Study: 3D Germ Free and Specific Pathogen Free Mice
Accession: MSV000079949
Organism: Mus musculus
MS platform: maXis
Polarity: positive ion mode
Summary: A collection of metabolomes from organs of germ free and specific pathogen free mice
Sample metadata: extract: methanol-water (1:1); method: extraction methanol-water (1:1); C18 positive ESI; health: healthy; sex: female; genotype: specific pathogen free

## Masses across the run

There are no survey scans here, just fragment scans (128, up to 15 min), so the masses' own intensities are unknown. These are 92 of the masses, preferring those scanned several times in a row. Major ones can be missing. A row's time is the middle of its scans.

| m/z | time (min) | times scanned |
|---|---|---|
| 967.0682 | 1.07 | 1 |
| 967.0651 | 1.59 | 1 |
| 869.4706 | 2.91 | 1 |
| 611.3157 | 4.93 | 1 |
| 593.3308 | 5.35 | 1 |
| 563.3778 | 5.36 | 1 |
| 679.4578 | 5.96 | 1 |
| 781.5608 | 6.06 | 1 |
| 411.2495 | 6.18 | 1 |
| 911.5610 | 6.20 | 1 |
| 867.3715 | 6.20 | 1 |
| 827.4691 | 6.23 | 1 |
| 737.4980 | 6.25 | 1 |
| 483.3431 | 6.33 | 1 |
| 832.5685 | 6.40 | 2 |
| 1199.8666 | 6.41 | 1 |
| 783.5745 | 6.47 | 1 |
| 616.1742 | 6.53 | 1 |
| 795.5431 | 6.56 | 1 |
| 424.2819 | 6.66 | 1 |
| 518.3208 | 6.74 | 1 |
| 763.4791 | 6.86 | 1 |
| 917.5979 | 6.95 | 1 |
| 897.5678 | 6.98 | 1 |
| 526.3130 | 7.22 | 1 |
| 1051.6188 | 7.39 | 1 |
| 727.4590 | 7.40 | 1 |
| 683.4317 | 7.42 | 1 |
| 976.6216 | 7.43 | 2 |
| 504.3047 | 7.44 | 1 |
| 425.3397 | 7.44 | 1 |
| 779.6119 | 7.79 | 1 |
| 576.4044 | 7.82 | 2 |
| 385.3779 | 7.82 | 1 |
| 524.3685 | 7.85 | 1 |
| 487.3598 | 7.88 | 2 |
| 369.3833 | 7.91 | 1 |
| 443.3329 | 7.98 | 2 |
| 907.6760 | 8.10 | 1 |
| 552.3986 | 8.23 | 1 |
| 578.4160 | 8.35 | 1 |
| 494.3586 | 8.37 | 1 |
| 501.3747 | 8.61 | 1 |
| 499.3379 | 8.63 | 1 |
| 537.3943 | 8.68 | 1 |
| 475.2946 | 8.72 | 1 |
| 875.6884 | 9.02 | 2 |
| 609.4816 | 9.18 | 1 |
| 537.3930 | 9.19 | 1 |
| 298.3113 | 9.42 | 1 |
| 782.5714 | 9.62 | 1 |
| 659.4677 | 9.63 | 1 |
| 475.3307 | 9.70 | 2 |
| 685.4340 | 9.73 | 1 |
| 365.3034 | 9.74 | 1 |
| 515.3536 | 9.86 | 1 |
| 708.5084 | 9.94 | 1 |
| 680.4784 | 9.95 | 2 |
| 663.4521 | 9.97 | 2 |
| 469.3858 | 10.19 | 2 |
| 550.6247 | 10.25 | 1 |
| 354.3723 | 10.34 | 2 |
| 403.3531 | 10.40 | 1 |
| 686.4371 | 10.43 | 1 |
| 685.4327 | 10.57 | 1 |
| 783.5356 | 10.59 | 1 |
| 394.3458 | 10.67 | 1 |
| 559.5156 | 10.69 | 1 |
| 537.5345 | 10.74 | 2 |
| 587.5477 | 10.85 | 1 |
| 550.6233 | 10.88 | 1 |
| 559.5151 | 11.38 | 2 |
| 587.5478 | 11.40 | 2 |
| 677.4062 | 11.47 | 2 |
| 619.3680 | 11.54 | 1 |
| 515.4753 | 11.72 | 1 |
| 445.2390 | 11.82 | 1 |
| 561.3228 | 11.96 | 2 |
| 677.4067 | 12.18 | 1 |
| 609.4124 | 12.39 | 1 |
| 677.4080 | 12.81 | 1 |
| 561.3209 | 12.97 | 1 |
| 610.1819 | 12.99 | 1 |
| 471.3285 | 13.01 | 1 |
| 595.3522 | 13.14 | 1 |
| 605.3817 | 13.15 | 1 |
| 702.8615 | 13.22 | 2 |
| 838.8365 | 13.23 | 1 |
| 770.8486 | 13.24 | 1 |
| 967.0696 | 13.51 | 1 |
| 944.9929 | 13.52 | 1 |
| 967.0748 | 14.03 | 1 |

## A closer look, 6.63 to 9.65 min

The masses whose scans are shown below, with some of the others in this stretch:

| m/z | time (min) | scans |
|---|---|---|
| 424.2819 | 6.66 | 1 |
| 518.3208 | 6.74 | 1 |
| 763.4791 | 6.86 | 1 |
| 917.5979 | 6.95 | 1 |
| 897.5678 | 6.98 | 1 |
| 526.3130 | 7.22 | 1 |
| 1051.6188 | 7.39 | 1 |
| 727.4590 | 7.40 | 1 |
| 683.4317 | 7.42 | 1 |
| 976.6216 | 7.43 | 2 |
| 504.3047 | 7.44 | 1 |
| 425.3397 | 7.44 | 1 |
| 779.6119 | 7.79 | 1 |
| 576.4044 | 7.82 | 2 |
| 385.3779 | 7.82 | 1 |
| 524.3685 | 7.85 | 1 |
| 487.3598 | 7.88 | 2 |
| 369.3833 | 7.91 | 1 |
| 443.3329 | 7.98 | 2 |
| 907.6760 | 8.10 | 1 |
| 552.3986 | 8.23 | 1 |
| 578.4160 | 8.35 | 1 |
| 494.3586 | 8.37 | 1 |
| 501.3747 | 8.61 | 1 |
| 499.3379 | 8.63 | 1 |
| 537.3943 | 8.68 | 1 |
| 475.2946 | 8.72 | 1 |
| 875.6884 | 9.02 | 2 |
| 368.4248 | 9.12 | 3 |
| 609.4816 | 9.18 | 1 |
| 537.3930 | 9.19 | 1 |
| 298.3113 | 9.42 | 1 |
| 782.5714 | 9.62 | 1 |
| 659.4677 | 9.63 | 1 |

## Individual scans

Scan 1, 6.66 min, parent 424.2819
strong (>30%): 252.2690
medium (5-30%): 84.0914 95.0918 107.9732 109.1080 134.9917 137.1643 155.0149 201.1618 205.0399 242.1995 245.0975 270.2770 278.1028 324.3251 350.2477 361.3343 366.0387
Best ion formula, uncertain: C20H43NO6P+.

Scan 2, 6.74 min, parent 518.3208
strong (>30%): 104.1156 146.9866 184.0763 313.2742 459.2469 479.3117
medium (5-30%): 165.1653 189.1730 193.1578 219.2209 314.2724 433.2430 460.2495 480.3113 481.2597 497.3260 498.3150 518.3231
Best ion formula, uncertain: C24H50NNaO7P+. Likely class: Glycerophospholipids.
Peaks: m/z 184.0763 C12H10NO+; m/z 193.1578 C13H21O+; m/z 313.2742 C19H37O3+; m/z 459.2469 C21H41NaO7P+; m/z 480.3113 C23H47NO7P+; m/z 518.3231 C24H50NNaO7P+ precursor

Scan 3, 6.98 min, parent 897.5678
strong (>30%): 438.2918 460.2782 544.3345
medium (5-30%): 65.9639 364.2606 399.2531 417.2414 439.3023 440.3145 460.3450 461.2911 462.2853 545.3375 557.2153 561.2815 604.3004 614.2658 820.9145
Best ion formula, uncertain: C42H88N2NaO12P2+. This ion alone may not settle the call.

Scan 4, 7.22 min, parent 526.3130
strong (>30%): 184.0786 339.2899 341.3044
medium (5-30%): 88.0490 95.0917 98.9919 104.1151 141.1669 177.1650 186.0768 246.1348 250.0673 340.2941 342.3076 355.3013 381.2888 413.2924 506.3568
Best ion formula, uncertain: C24H49NO9P+. Likely class: Glycerophospholipids.
Peaks: m/z 186.0768 C8H12NO4+; m/z 246.1348 C11H20NO5+; m/z 250.0673 C5H17NO8P+; m/z 339.2899 C21H39O3+; m/z 341.3044 C21H41O3+; m/z 381.2888 C22H39NO4+•

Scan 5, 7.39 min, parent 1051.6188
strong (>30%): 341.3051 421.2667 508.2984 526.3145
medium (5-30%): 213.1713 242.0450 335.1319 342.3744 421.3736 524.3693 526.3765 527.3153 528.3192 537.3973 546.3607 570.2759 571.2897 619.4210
Best ion formula, uncertain: C48H97N2O18P2+. This ion alone may not settle the call.

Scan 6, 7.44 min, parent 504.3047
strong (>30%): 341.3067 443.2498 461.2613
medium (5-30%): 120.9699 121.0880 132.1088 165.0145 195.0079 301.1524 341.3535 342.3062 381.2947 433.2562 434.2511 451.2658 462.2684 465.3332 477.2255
Probably LPE 18:0, C23H48NO7P, as [M+Na]+.
Peaks: m/z 301.1524 C13H27NaO4P+; m/z 341.3067 C21H41O3+; m/z 461.2613 C21H43NaO7P+

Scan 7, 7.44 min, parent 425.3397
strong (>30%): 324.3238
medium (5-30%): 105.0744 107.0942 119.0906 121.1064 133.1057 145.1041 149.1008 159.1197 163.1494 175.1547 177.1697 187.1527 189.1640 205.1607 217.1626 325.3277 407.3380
Best ion formula, uncertain: C29H45O2+. The call may need more than this one scan. Much of the strong signal is not assigned to this ion.

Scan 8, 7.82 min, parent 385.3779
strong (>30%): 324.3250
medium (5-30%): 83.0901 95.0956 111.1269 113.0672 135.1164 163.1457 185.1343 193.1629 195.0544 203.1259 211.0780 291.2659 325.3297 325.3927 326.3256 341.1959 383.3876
Best ion formula, uncertain: C23H49N2O2+. A better scan would help confirm this.

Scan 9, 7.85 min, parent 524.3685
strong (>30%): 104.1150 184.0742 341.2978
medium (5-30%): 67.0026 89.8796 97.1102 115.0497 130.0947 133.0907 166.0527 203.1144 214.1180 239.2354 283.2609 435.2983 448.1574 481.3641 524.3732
Best ion formula, uncertain: C26H55NO7P+.

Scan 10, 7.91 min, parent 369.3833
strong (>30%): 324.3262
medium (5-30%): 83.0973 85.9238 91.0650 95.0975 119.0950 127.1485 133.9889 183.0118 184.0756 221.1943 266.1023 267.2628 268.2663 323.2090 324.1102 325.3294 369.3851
Ion C23H49N2O+, likely [M+H]+ of C23H48N2O; structure open.
Peaks: m/z 127.1485 C9H19+; m/z 324.3262 C21H42NO+; m/z 369.3851 C23H49N2O+ precursor
Chance of each structure for C23H48N2O [M+H]+: Stearamidopropyl dimethylamine, CCCCCCCCCCCCCCCCCC(=O)NCCCN(C)C (32%); N-[3-(dimethylamino)propyl]-16-methylheptadecanamide, CC(C)CCCCCCCCCCCCCCC(=O)NCCCN(C)C (14%); N-[1-(dimethylamino)propan-2-yl]octadecanamide, CCCCCCCCCCCCCCCCCC(=O)NC(C)CN(C)C (4%); none of these (50%)

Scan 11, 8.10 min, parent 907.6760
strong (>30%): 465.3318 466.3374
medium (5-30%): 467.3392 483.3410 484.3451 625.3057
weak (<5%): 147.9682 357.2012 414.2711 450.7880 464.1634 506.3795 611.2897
Best ion formula, uncertain: C58H92NaO6+. A better scan would help confirm this.
Peaks: m/z 465.3318 C29H46NaO3+

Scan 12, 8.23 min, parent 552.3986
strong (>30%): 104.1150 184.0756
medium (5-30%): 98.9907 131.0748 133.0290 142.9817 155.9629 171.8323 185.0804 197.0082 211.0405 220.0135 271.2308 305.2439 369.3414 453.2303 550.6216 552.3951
Best ion formula, uncertain: C28H59NO7P+. A better scan would help confirm this.

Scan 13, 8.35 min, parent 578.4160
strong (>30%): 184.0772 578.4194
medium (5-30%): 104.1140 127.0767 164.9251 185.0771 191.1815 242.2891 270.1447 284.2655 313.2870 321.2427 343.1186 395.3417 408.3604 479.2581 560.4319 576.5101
Composition C30H61NO7P+; not identified further. A better scan would help confirm this.

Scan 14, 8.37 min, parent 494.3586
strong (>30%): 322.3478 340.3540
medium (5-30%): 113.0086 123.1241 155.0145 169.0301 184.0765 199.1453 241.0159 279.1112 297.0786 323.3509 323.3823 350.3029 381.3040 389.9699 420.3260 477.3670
Best ion formula, uncertain: C25H53NO6P+.

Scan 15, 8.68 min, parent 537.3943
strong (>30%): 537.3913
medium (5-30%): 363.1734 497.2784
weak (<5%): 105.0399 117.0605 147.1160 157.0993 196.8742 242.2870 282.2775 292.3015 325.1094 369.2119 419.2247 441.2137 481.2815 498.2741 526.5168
Low-mass fragments fit 147.1160 C11H15+. No formula scored well. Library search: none.

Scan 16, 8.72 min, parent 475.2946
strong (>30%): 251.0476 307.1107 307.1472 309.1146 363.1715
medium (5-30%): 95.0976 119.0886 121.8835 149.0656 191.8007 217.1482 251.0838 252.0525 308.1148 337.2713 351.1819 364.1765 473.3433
Best ion formula, uncertain: C28H44O4P+. A better scan would help confirm this.

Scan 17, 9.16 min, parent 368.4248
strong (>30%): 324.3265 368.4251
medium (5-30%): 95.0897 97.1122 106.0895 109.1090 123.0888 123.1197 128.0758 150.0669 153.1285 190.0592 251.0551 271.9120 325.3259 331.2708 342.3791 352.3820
Best ion formula, uncertain: C25H54N+. Much of the strong signal is not assigned to this ion.

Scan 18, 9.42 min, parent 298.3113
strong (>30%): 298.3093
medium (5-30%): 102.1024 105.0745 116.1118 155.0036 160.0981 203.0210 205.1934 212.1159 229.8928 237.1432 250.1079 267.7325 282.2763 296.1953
Best ion formula, uncertain: C19H40NO+. A better scan would help confirm this.

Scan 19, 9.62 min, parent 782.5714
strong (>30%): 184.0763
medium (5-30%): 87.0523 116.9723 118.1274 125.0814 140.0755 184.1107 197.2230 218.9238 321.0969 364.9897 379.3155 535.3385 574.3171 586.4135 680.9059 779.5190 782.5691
Tentatively the lipid PC 36:4 (C44H80NO8P, [M+H]+).
Peaks: m/z 184.0763 C12H10NO+; m/z 184.1107 C6H19NO3P+; m/z 535.3385 C27H52O8P+; m/z 782.5691 C44H81NO8P+ precursor

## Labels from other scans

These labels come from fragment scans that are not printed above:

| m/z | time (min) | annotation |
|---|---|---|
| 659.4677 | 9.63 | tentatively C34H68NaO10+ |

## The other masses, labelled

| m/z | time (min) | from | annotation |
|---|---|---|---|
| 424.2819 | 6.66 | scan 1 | tentatively C20H43NO6P+ |
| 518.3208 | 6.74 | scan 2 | tentatively C24H50NNaO7P+ |
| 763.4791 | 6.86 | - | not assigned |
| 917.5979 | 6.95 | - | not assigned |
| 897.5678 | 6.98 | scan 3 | tentatively C42H88N2NaO12P2+ |
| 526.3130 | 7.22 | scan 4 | tentatively C24H49NO9P+ |
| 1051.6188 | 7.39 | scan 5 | tentatively C48H97N2O18P2+ |
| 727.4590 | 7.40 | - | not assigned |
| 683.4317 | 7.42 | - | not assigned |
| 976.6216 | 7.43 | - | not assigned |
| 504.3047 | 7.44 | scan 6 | likely LPE 18:0, C23H48NO7P [M+Na]+ |
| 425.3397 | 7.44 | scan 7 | tentatively C29H45O2+ (the spectrum may be mixed) |
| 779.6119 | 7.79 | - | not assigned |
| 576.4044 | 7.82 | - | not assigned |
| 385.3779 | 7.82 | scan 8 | tentatively C23H49N2O2+ |
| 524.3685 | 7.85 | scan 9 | tentatively C26H55NO7P+ |
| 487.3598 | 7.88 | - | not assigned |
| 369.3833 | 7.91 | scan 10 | probably C23H48N2O [M+H]+ |
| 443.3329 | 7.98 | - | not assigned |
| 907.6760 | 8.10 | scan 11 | tentatively C58H92NaO6+ |
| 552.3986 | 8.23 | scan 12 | tentatively C28H59NO7P+ |
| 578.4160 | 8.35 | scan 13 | probably C30H61NO7P+ |
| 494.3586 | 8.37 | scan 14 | tentatively C25H53NO6P+ |
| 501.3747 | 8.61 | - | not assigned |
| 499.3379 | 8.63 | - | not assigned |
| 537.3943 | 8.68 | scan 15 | not assigned |
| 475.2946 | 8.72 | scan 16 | tentatively C28H44O4P+ |
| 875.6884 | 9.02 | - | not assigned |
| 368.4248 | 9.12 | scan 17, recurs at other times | tentatively C25H54N+ (the spectrum may be mixed) (perhaps background, or a peak's tail) |
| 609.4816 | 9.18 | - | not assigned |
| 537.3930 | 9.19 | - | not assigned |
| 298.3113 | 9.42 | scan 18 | tentatively C19H40NO+ |
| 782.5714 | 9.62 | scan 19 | tentatively PC 36:4, C44H80NO8P [M+H]+ |